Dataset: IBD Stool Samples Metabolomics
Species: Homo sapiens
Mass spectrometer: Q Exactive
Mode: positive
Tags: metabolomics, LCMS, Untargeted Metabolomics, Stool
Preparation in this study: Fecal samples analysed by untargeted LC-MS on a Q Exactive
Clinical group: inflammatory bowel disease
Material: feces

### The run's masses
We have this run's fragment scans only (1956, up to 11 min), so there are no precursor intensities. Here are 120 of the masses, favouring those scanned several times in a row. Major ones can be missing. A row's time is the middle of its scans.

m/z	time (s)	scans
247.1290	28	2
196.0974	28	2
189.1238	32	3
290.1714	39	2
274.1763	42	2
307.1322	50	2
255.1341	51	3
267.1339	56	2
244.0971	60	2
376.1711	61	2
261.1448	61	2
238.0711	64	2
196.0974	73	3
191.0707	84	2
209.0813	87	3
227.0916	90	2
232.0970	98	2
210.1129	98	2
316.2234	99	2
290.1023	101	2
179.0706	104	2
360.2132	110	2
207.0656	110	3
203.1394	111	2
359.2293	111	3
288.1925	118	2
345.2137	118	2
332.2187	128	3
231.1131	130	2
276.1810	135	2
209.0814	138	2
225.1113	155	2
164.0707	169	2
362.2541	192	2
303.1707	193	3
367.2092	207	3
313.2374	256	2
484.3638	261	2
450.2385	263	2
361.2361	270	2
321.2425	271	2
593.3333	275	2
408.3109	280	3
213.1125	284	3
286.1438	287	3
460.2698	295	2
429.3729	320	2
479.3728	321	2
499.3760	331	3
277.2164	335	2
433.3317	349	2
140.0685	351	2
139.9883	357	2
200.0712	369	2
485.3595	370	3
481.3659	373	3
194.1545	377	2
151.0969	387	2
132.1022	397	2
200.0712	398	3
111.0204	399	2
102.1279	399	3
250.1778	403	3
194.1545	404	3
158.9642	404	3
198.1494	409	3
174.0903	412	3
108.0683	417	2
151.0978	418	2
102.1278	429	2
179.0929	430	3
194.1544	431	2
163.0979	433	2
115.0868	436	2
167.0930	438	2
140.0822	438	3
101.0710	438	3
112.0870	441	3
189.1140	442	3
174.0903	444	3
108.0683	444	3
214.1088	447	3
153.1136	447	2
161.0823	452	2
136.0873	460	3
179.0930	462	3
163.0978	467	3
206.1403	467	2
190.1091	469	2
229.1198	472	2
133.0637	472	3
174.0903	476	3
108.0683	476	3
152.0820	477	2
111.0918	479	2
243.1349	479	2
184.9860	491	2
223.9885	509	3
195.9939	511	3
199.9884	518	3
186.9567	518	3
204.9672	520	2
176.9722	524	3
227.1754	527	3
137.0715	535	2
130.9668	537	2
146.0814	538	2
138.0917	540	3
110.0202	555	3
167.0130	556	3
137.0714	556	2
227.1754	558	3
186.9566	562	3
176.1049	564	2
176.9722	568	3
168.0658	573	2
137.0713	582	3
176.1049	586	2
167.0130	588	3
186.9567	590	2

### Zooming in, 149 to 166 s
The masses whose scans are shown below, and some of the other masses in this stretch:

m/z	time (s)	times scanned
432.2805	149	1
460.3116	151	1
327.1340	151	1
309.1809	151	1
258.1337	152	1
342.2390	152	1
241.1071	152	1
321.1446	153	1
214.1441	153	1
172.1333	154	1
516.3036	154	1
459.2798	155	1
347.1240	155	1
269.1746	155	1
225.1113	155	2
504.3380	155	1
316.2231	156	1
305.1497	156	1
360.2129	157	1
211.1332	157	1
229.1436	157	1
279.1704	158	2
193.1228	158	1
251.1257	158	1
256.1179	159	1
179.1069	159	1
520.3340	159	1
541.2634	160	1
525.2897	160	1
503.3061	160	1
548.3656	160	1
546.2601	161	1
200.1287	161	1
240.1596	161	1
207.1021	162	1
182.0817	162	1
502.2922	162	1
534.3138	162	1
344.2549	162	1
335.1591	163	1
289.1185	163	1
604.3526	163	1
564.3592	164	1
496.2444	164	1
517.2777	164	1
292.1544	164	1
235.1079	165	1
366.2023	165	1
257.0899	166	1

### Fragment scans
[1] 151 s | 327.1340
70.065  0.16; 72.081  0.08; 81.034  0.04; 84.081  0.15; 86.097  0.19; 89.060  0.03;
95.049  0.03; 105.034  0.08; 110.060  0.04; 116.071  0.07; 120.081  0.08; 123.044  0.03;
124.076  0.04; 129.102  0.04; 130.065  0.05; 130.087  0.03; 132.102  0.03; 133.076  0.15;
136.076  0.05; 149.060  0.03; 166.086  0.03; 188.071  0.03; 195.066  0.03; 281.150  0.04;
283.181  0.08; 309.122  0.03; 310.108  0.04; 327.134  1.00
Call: Best ion formula, uncertain: C18H19N2O4+. Confidence 0.77.
Peak formulas, by exact mass:
  70.065 C4H8N+
  72.081 C4H10N+
  81.034 C5H5O+
  84.081 C5H10N+
  86.097 C5H12N+
  95.049 C6H7O+
  105.034 C7H5O+
  110.060 C6H8NO+
  116.071 C5H10NO2+
  120.081 C8H10N+
  123.044 C7H7O2+
  124.076 C7H10NO+
  129.102 C6H13N2O+ (loss of C12H6O3)
  130.065 C9H8N+ (loss of C9H11NO4)
  130.087 C6H12NO2+ (loss of C12H7NO2)
  133.076 C8H9N2+ (loss of C10H10O4)
  136.076 C8H10NO+ (loss of C10H9NO3)
  149.060 C9H9O2+ (loss of C9H10N2O2)
  166.086 C9H12NO2+ (loss of C9H7NO2)
  188.071 C11H10NO2+ (loss of C7H9NO2)
  195.066 C10H11O4+ (loss of C8H8N2)
  310.108 C18H16NO4+ (loss of NH3)
  327.134 C18H19N2O4+ (precursor)

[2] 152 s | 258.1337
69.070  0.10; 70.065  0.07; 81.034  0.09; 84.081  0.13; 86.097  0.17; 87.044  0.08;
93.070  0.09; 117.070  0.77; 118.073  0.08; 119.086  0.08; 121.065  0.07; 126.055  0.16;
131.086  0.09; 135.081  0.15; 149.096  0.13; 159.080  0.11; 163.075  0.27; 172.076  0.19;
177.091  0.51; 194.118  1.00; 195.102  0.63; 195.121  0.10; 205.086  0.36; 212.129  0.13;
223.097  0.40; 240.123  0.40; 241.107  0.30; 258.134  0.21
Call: The ion is C12H20NO5+. Confidence 1.00.
Peak formulas, by exact mass:
  69.070 C5H9+ (loss of C7H11NO5)
  81.034 C5H5O+ (loss of C7H15NO4)
  87.044 C4H7O2+ (loss of C8H13NO3)
  93.070 C7H9+ (loss of C5H11NO5)
  117.070 C9H9+
  119.086 C9H11+ (loss of C3H9NO5)
  121.065 C8H9O+ (loss of C4H11NO4)
  131.086 C10H11+
  135.081 C9H11O+ (loss of C3H9NO4)
  149.096 C10H13O+ (loss of C2H7NO4)
  159.080 C11H11O+
  163.075 C10H11O2+
  172.076 C11H10NO+
  177.091 C11H13O2+
  194.118 C11H16NO2+ (loss of CH2O2 + H2O)
  195.102 C11H15O3+ (loss of CH5NO2)
  205.086 C12H13O3+ (loss of 2 H2O + NH3)
  212.129 C11H18NO3+ (loss of CH2O2)
  223.097 C12H15O4+ (loss of H2O + NH3)
  240.123 C12H18NO4+ (loss of H2O)
  241.107 C12H17O5+ (loss of NH3)
  258.134 C12H20NO5+ (precursor)

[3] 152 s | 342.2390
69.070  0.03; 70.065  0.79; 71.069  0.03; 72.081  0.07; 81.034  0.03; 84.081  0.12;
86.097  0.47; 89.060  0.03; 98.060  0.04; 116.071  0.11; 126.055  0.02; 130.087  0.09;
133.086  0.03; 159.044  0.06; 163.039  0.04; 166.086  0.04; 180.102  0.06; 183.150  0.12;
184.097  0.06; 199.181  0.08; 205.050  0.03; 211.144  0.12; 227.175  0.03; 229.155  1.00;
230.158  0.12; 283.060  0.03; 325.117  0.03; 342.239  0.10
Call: Level 3: C17H31N3O4 | [M+H]+ | diprotin A or isomer | CCC(C)C(N)C(=O)N1CCCC1C(=O)NC(C(=O)O)C(C)CC.
Peak formulas, by exact mass:
  70.065 C4H8N+
  72.081 C4H10N+
  84.081 C5H10N+
  86.097 C5H12N+
  98.060 C5H8NO+
  116.071 C5H10NO2+
  126.055 C6H8NO2+
  183.150 C10H19N2O+ (loss of C7H13NO3)
  211.144 C11H19N2O2+ (loss of C6H13NO2)
  229.155 C11H21N2O3+ (loss of C6H11NO)
  342.239 C17H32N3O4+ (precursor)

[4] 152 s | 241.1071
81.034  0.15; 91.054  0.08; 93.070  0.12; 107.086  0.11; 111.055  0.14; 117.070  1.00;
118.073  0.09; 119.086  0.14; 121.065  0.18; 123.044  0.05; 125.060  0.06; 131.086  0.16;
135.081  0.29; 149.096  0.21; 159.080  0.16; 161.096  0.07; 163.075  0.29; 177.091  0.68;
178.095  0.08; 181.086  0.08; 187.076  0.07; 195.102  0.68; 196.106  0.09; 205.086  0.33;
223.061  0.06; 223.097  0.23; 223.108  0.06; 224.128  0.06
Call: The ion is C12H17O5+. Confidence 1.00.
Peak formulas, by exact mass:
  81.034 C5H5O+ (loss of C7H12O4)
  91.054 C7H7+ (loss of C5H10O5)
  93.070 C7H9+ (loss of C5H8O5)
  107.086 C8H11+ (loss of C4H6O5)
  117.070 C9H9+ (loss of C3H8O5)
  119.086 C9H11+ (loss of C3H6O5)
  121.065 C8H9O+ (loss of C4H8O4)
  123.044 C7H7O2+ (loss of C5H10O3)
  125.060 C7H9O2+ (loss of C5H8O3)
  131.086 C10H11+ (loss of C2H6O5)
  135.081 C9H11O+ (loss of C3H6O4)
  149.096 C10H13O+ (loss of C2H4O4)
  159.080 C11H11O+
  161.096 C11H13O+ (loss of CH4O4)
  163.075 C10H11O2+ (loss of C2H6O3)
  177.091 C11H13O2+ (loss of CH2O2 + H2O)
  181.086 C10H13O3+ (loss of C2H4O2)
  187.076 C12H11O2+ (loss of 3 H2O)
  195.102 C11H15O3+ (loss of CH2O2)
  205.086 C12H13O3+ (loss of 2 H2O)
  223.097 C12H15O4+ (loss of H2O)

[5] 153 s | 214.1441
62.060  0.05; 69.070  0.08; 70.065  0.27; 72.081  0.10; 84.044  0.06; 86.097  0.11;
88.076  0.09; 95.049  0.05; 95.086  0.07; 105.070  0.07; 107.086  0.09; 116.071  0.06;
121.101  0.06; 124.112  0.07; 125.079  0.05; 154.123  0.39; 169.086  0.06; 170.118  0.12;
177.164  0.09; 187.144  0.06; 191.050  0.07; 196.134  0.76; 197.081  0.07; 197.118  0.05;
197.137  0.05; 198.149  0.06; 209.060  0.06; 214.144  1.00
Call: The ion is C11H20NO3+. May be an in-source fragment. Confidence 0.98.
Peak formulas, by exact mass:
  62.060 C2H8NO+ (loss of C9H12O2)
  69.070 C5H9+ (loss of C6H11NO3)
  70.065 C4H8N+ (loss of C7H12O3)
  72.081 C4H10N+ (loss of C7H10O3)
  84.044 C4H6NO+ (loss of C7H14O2)
  86.097 C5H12N+ (loss of C6H8O3)
  88.076 C4H10NO+ (loss of C7H10O2)
  95.049 C6H7O+ (loss of C5H13NO2)
  95.086 C7H11+ (loss of C4H9NO3)
  105.070 C8H9+
  107.086 C8H11+ (loss of C3H9NO3)
  116.071 C5H10NO2+ (loss of C6H10O)
  121.101 C9H13+ (loss of C2H7NO3)
  124.112 C8H14N+ (loss of C3H6O3)
  154.123 C9H16NO+ (loss of C2H4O2)
  169.086 C9H13O3+ (loss of C2H7N)
  170.118 C9H16NO2+ (loss of C2H4O)
  196.134 C11H18NO2+ (loss of H2O)
  197.118 C11H17O3+ (loss of NH3)
  214.144 C11H20NO3+ (precursor)

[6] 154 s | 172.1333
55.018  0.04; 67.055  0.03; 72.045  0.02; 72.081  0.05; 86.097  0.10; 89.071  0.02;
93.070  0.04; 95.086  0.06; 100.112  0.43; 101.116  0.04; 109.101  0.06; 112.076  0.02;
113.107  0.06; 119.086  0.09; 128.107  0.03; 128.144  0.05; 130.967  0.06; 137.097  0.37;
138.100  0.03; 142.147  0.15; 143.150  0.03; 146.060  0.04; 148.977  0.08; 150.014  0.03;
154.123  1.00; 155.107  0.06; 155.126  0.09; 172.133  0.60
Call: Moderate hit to gabapentin, C1CCC(CN)(CC(=O)O)CC1; C9H17NO2 as [M+H]+. The formula is firmer than the structure.
Peak formulas, by exact mass:
  55.018 C3H3O+ (loss of C6H15NO)
  67.055 C5H7+ (loss of C4H11NO2)
  93.070 C7H9+
  95.086 C7H11+ (loss of C2H7NO2)
  109.101 C8H13+ (loss of CH5NO2)
  119.086 C9H11+ (loss of 2 H2O + NH3)
  137.097 C9H13O+ (loss of H2O + NH3)
  154.123 C9H16NO+ (loss of H2O)
  155.107 C9H15O2+ (loss of NH3)
  172.133 C9H18NO2+ (precursor)

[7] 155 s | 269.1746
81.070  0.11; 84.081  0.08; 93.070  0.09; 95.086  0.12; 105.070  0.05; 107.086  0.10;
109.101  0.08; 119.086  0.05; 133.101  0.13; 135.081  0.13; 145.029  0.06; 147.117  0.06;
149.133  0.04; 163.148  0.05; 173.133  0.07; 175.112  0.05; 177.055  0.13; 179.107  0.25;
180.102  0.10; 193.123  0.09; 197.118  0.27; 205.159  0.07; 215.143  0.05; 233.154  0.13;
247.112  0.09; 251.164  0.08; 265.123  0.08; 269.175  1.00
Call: Ion C15H25O4+; neutral C15H24O4, RDBE 4; structure open.
Peak formulas, by exact mass:
  81.070 C6H9+ (loss of C9H16O4)
  93.070 C7H9+ (loss of C8H16O4)
  95.086 C7H11+ (loss of C8H14O4)
  105.070 C8H9+ (loss of C7H16O4)
  107.086 C8H11+ (loss of C7H14O4)
  109.101 C8H13+ (loss of C7H12O4)
  119.086 C9H11+ (loss of C6H14O4)
  133.101 C10H13+ (loss of C5H12O4)
  135.081 C9H11O+ (loss of C6H14O3)
  147.117 C11H15+ (loss of C4H10O4)
  149.133 C11H17+ (loss of C4H8O4)
  163.148 C12H19+ (loss of C3H6O4)
  173.133 C13H17+
  175.112 C12H15O+
  179.107 C11H15O2+ (loss of C4H10O2)
  193.123 C12H17O2+ (loss of C3H8O2)
  197.118 C11H17O3+ (loss of C4H8O)
  205.159 C14H21O+ (loss of CH2O2 + H2O)
  215.143 C15H19O+ (loss of 3 H2O)
  233.154 C15H21O2+ (loss of 2 H2O)
  251.164 C15H23O3+ (loss of H2O)
  269.175 C15H25O4+ (precursor)

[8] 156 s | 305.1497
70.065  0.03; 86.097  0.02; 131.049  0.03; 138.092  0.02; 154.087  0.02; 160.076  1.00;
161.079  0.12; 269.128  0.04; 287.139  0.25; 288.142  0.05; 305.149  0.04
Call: C16H21N2O4+; most likely C16H20N2O4 as [M+H]+. No structure assigned. Confidence 1.00. Likely class: Indoles and derivatives.
Candidates for C16H20N2O4 [M+H]+, with the chance of each:
  20% O=C(O)CCCCC(=O)NCCc1c[nH]c2ccc(O)cc12 (in silico)
  80% other
Peak formulas, by exact mass:
  160.076 C10H10NO+ (loss of C6H11NO3)
  287.139 C16H19N2O3+ (loss of H2O)
  305.149 C16H21N2O4+ (precursor)

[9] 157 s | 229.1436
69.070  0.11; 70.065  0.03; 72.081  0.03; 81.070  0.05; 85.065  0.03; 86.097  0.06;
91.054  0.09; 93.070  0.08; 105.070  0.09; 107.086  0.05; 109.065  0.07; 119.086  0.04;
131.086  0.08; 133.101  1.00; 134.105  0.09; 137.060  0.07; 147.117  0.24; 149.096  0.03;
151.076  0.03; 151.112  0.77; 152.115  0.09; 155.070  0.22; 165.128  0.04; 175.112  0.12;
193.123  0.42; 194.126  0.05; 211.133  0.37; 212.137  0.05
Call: C12H21O4+; most likely C12H20O4 as [M+H]+. No structure assigned. Confidence 0.94.
Candidates for C12H20O4 [M+H]+, with the chance of each:
  9% 11-hydroxy-9,10-dihydrojasmonic acid, CC(O)CCCC1C(=O)CCC1CC(=O)O
  6% 12-hydroxy-9,10-dihydrojasmonic acid, O=C(O)CC1CCC(=O)C1CCCCCO
  3% CCC(O)CCC1C(=O)CCC1CC(=O)O (in silico)
  82% other
Peak formulas, by exact mass:
  69.070 C5H9+ (loss of C7H12O4)
  81.070 C6H9+ (loss of C6H12O4)
  91.054 C7H7+
  93.070 C7H9+ (loss of C5H12O4)
  105.070 C8H9+
  107.086 C8H11+ (loss of C4H10O4)
  109.065 C7H9O+ (loss of C5H12O3)
  119.086 C9H11+
  131.086 C10H11+
  133.101 C10H13+
  147.117 C11H15+
  151.112 C10H15O+ (loss of C2H6O3)
  155.070 C8H11O3+ (loss of C4H10O)
  165.128 C11H17O+ (loss of CH2O2 + H2O)
  175.112 C12H15O+ (loss of 3 H2O)
  193.123 C12H17O2+ (loss of 2 H2O)
  211.133 C12H19O3+ (loss of H2O)

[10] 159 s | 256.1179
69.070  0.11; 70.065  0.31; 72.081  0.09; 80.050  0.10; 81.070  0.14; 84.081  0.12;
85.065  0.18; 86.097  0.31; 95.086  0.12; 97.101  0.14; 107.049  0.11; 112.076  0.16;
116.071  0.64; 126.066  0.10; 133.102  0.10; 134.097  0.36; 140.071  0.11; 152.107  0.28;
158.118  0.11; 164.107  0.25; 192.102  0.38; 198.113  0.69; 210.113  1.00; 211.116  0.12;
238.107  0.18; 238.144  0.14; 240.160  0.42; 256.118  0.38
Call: C12H18NO5+; most likely C12H17NO5 as [M+H]+. No structure assigned. Confidence 0.92. Likely class: Carboxylic acids and derivatives.
Peak formulas, by exact mass:
  69.070 C5H9+ (loss of C7H9NO5)
  70.065 C4H8N+ (loss of C8H10O5)
  72.081 C4H10N+ (loss of C8H8O5)
  80.050 C5H6N+ (loss of C7H12O5)
  81.070 C6H9+ (loss of C6H9NO5)
  84.081 C5H10N+ (loss of C7H8O5)
  85.065 C5H9O+ (loss of C7H9NO4)
  86.097 C5H12N+ (loss of C7H6O5)
  95.086 C7H11+ (loss of C5H7NO5)
  97.101 C7H13+ (loss of C5H5NO5)
  107.049 C7H7O+ (loss of C5H11NO4)
  112.076 C6H10NO+ (loss of C6H8O4)
  116.071 C5H10NO2+ (loss of C7H8O3)
  133.102 C10H13+ (loss of C2H5NO5)
  134.097 C9H12N+ (loss of C3H6O5)
  140.071 C7H10NO2+ (loss of C5H8O3)
  152.107 C9H14NO+ (loss of C3H4O4)
  158.118 C8H16NO2+ (loss of C4H2O3)
  164.107 C10H14NO+ (loss of C2H4O4)
  192.102 C11H14NO2+ (loss of CH2O2 + H2O)
  198.113 C10H16NO3+ (loss of C2H2O2)
  210.113 C11H16NO3+ (loss of CH2O2)
  238.107 C12H16NO4+ (loss of H2O)
  256.118 C12H18NO5+ (precursor)

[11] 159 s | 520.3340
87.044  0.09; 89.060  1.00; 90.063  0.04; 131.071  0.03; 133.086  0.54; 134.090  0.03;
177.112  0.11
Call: C22H46O12, seen as [M+NH4]+. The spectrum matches undecaethylene glycol, OCCOCCOCCOCCOCCOCCOCCOCCOCCOCCOCCO (MSI level 2).
Peak formulas, by exact mass:
  87.044 C4H7O2+
  89.060 C4H9O2+ from *CCOCCO
  131.071 C6H11O3+
  133.086 C6H13O3+ from *CCOCCOCCO
  177.112 C8H17O4+ from *CCOCCOCCOCCO

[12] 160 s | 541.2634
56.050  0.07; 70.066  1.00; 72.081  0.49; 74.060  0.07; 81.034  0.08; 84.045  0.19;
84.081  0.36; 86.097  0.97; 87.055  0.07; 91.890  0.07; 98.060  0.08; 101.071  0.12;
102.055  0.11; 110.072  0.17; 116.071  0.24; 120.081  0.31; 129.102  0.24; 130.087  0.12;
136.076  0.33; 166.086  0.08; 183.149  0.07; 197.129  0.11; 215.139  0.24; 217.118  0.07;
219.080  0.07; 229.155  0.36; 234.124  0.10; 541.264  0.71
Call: Comes out with scan 11, and together they fit one molecule, C22H46O12, as [M+NH4]+ there and [M+K]+ here. Going by this scan only: Low-mass fragments fit 136.076 C8H10NO+, 130.087 C6H12NO2+, 129.102 C6H13N2O+, 120.081 C8H10N+, 116.071 C5H10NO2+, 110.072 C5H8N3+, 102.055 C4H8NO2+, 101.071 C4H9N2O+, 98.060 C5H8NO+, 87.055 C3H7N2O+, 86.097 C5H12N+, 84.081 C5H10N+, 84.045 C4H6NO+, 81.034 C5H5O+, 74.060 C3H8NO+, 72.081 C4H10N+, 70.066 C4H8N+, 56.050 C3H6N+. Formula candidates: C26H38N4NaO7+, score 0.10. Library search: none.

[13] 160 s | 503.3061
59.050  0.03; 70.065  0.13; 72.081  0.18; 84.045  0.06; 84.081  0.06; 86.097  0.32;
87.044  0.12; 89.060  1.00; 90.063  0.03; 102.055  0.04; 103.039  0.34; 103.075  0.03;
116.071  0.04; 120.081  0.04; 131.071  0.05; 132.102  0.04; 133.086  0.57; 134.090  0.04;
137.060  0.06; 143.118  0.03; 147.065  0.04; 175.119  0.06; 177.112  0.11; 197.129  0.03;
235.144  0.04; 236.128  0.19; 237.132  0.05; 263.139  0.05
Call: Low-mass fragments fit 137.060 C8H9O2+, 133.086 C6H13O3+, 103.039 C4H7O3+, 89.060 C4H9O2+, 87.044 C4H7O2+, 86.097 C5H12N+, 84.081 C5H10N+, 84.045 C4H6NO+, 72.081 C4H10N+, 70.065 C4H8N+. Formula: undetermined. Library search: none.

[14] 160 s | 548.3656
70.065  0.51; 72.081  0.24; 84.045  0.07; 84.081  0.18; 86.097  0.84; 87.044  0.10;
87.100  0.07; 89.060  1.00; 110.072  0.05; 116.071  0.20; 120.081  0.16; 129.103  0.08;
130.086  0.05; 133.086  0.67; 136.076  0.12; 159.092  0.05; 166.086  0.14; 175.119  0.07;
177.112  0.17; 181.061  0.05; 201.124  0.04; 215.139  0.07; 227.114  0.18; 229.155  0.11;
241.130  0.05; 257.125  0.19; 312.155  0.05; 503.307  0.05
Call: The ion is C24H54NO12+. A better scan would help confirm this. Confidence 0.91.
Peak formulas, by exact mass:
  87.044 C4H7O2+
  89.060 C4H9O2+
  133.086 C6H13O3+
  166.086 C9H12NO2+
  177.112 C8H17O4+
  503.307 C22H47O12+ (loss of C2H7N)

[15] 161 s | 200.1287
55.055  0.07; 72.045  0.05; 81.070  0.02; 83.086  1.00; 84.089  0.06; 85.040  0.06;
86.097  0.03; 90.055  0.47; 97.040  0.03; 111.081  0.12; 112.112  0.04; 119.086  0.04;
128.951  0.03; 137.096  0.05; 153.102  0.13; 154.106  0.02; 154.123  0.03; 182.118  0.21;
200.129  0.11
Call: Best ion formula, uncertain: C10H18NO3+. Confidence 0.54.
Candidates for C10H17NO3 [M+H]+, with the chance of each:
  10% 3-(cyclohexanecarbonylamino)propanoic acid, O=C(O)CCNC(=O)C1CCCCC1
  3% 2-(cyclohexanecarbonylamino)propanoic acid, CC(NC(=O)C1CCCCC1)C(=O)O
  87% other
Peak formulas, by exact mass:
  55.055 C4H7+ (loss of C6H11NO3)
  72.045 C3H6NO+ (loss of C7H12O2)
  83.086 C6H11+ (loss of C4H7NO3)
  90.055 C3H8NO2+ (loss of C7H10O)
  111.081 C7H11O+ (loss of C3H7NO2)
  112.112 C7H14N+ (loss of C3H4O3)
  119.086 C9H11+
  137.096 C9H13O+ (loss of CH5NO2)
  182.118 C10H16NO2+ (loss of H2O)
  200.129 C10H18NO3+ (precursor)

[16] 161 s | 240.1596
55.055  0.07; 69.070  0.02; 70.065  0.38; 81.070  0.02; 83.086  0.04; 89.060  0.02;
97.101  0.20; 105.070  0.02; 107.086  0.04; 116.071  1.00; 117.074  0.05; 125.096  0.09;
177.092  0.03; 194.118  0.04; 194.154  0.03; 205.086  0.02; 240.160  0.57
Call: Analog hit: 3-hydroxylauroyl proline | CCCCCCCCCC(O)CC(=O)N1CCCC1C(=O)O | [M+H-H2O]+ | delta -56.0626 | -C4H8. 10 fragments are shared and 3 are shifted. That gives C13H22NO3+. Treat the relationship as a lead only.
Peak formulas, by exact mass:
  55.055 C4H7+ (loss of C9H15NO3)
  69.070 C5H9+ (loss of C8H13NO3)
  70.065 C4H8N+ (loss of C9H14O3)
  81.070 C6H9+ (loss of C7H13NO3)
  83.086 C6H11+ (loss of C7H11NO3)
  97.101 C7H13+ (loss of C6H9NO3)
  107.086 C8H11+ (loss of C5H11NO3)
  116.071 C5H10NO2+ (loss of C8H12O)
  125.096 C8H13O+ (loss of C5H9NO2)
  194.154 C12H20NO+ (loss of CH2O2)
  240.160 C13H22NO3+ (precursor)

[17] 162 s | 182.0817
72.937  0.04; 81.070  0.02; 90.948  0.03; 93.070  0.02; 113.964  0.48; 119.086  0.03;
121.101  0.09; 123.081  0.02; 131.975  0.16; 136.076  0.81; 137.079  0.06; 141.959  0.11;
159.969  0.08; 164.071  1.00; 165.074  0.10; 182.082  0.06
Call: The ion is C9H12NO3+. May be an in-source fragment. Confidence 0.99.
Peak formulas, by exact mass:
  136.076 C8H10NO+ (loss of CH2O2)
  164.071 C9H10NO2+ (loss of H2O)
  182.082 C9H12NO3+ (precursor)

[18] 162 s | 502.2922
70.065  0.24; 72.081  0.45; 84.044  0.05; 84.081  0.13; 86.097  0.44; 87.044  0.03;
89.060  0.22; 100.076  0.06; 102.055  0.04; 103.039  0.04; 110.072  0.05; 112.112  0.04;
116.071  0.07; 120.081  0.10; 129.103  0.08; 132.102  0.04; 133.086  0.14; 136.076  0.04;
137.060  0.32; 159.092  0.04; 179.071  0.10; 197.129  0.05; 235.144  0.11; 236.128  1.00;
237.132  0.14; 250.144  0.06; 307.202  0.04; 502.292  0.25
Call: C27H40N3O6+; most likely C27H39N3O6 as [M+H]+. No structure assigned. Confidence 0.95.
Candidates for C27H39N3O6 [M+H]+, with the chance of each:
  7% COc1cc(CCC(=O)NCCCCNCCCNC(=O)CCc2ccc(O)c(OC)c2)ccc1O (in silico)
  3% COc1cc(CCC(=O)NCCCN(CCCCN)C(=O)CCc2ccc(O)c(OC)c2)ccc1O (in silico)
  90% other
Peak formulas, by exact mass:
  70.065 C4H8N+
  72.081 C4H10N+
  84.044 C4H6NO+
  84.081 C5H10N+
  86.097 C5H12N+
  100.076 C5H10NO+
  102.055 C4H8NO2+
  103.039 C4H7O3+
  110.072 C5H8N3+
  112.112 C7H14N+
  116.071 C5H10NO2+
  120.081 C8H10N+
  129.103 C6H13N2O+
  137.060 C8H9O2+
  179.071 C10H11O3+
  197.129 C10H17N2O2+
  235.144 C13H19N2O2+
  236.128 C13H18NO3+
  250.144 C14H20NO3+
  307.202 C17H27N2O3+ (loss of C10H13NO3)
  502.292 C27H40N3O6+ (precursor)

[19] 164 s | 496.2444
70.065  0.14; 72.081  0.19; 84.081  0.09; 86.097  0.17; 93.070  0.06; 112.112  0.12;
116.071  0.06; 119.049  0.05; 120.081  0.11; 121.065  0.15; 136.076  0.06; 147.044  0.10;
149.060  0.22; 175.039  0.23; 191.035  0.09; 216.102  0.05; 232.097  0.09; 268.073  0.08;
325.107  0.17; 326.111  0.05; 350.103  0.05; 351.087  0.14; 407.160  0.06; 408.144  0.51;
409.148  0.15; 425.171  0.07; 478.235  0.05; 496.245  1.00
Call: C27H34N3O6+; most likely C27H33N3O6 as [M+H]+. No structure assigned. Confidence 0.97.
Candidates for C27H33N3O6 [M+H]+, with the chance of each:
  7% COc1ccc2cc1Oc1cc(cc(OC)c1O)C=CC(=O)NCCCCNCCCNC(=O)C=C2
  5% COc1cc2ccc1Oc1cc(cc(OC)c1O)C=CC(=O)NCCCCNCCCNC(=O)C=C2 (in silico)
  4% COc1c2ccc(c1OC)Oc1cc(ccc1O)C=CC(=O)NCCCNCCCCNC(=O)C=C2
  84% other
Peak formulas, by exact mass:
  70.065 C4H8N+
  72.081 C4H10N+
  84.081 C5H10N+
  86.097 C5H12N+
  93.070 C7H9+
  112.112 C7H14N+
  116.071 C5H10NO2+
  119.049 C8H7O+
  120.081 C8H10N+
  121.065 C8H9O+
  136.076 C8H10NO+
  147.044 C9H7O2+
  149.060 C9H9O2+
  175.039 C10H7O3+
  191.035 C10H7O4+
  216.102 C13H14NO2+
  232.097 C13H14NO3+
  268.073 C16H12O4+•
  325.107 C19H17O5+ (loss of C8H17N3O)
  350.103 C20H16NO5+ (loss of C7H18N2O)
  351.087 C20H15O6+ (loss of C7H19N3)
  407.160 C23H23N2O5+ (loss of C4H11NO)
  408.144 C23H22NO6+ (loss of C4H12N2)
  425.171 C23H25N2O6+ (loss of C4H9N)
  478.235 C27H32N3O5+ (loss of H2O)
  496.245 C27H34N3O6+ (precursor)

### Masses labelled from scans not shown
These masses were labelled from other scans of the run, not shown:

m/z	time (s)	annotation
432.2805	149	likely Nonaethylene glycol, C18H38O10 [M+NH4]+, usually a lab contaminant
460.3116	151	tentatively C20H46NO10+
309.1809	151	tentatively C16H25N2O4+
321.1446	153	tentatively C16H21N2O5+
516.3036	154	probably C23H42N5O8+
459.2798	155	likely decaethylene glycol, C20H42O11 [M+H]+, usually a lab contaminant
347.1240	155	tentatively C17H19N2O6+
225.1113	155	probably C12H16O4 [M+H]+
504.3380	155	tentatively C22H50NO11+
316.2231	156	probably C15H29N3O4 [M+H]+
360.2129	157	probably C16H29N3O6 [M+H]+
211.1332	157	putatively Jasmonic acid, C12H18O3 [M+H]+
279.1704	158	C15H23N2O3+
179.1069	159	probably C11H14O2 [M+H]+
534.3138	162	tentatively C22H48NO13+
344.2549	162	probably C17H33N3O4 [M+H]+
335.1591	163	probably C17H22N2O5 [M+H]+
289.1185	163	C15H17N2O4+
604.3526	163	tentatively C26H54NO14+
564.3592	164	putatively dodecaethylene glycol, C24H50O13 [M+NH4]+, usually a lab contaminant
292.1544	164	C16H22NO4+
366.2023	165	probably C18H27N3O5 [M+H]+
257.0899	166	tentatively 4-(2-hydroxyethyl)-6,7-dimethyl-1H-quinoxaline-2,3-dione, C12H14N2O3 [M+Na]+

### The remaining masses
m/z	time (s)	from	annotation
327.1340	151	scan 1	tentatively C18H19N2O4+
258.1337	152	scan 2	C12H20NO5+
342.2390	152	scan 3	tentatively diprotin A or an isomer, C17H31N3O4 [M+H]+
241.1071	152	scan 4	C12H17O5+
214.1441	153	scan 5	C11H20NO3+
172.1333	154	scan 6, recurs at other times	tentatively gabapentin or an isomer, C9H17NO2 [M+H]+ (perhaps background, or a peak's tail)
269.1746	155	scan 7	C15H25O4+
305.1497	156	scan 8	probably C16H20N2O4 [M+H]+
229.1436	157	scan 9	probably C12H20O4 [M+H]+
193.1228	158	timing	probably [M+H-H2O]+ of the molecule that gives 211.1332 (putatively Jasmonic acid)
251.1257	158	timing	probably [M+Na]+ of the molecule that gives 229.1436 (C12H20O4)
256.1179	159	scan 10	probably C12H17NO5 [M+H]+
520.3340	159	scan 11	putatively undecaethylene glycol, C22H46O12 [M+NH4]+, usually a lab contaminant
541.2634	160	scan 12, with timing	probably [M+K]+ of the molecule that gives 520.3340 (putatively undecaethylene glycol), usually a lab contaminant
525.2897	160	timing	probably [M+Na]+ of the molecule that gives 520.3340 (putatively undecaethylene glycol), usually a lab contaminant
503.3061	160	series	likely an ethoxylated polymer, in a series with steps of C2H4O
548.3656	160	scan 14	probably C24H54NO12+
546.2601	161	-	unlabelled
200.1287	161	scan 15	tentatively C10H18NO3+
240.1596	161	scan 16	C13H22NO3+
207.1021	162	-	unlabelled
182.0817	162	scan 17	C9H12NO3+
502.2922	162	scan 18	probably C27H39N3O6 [M+H]+
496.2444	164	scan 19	probably C27H33N3O6 [M+H]+
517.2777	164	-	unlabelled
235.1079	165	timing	probably [M+H]+ of the molecule that gives 257.0899 (C12H14N2O3)

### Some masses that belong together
- At 157 s, 2 masses probably come from one molecule, putatively Jasmonic acid (C12H18O3): 211.1332 [M+H]+ and 193.1228 [M+H-H2O]+.
- At 157 s, 2 masses probably come from one molecule, C12H20O4: 229.1436 [M+H]+ and 251.1257 [M+Na]+.
- At 159 s, 3 masses probably come from one molecule, putatively undecaethylene glycol (C22H46O12), usually a lab contaminant: 520.3340 [M+NH4]+, 525.2897 [M+Na]+ and 541.2634 [M+K]+.
- At 166 s, 2 masses probably come from one molecule, tentatively 4-(2-hydroxyethyl)-6,7-dimethyl-1H-quinoxaline-2,3-dione (C12H14N2O3): 257.0899 [M+Na]+ and 235.1079 [M+H]+.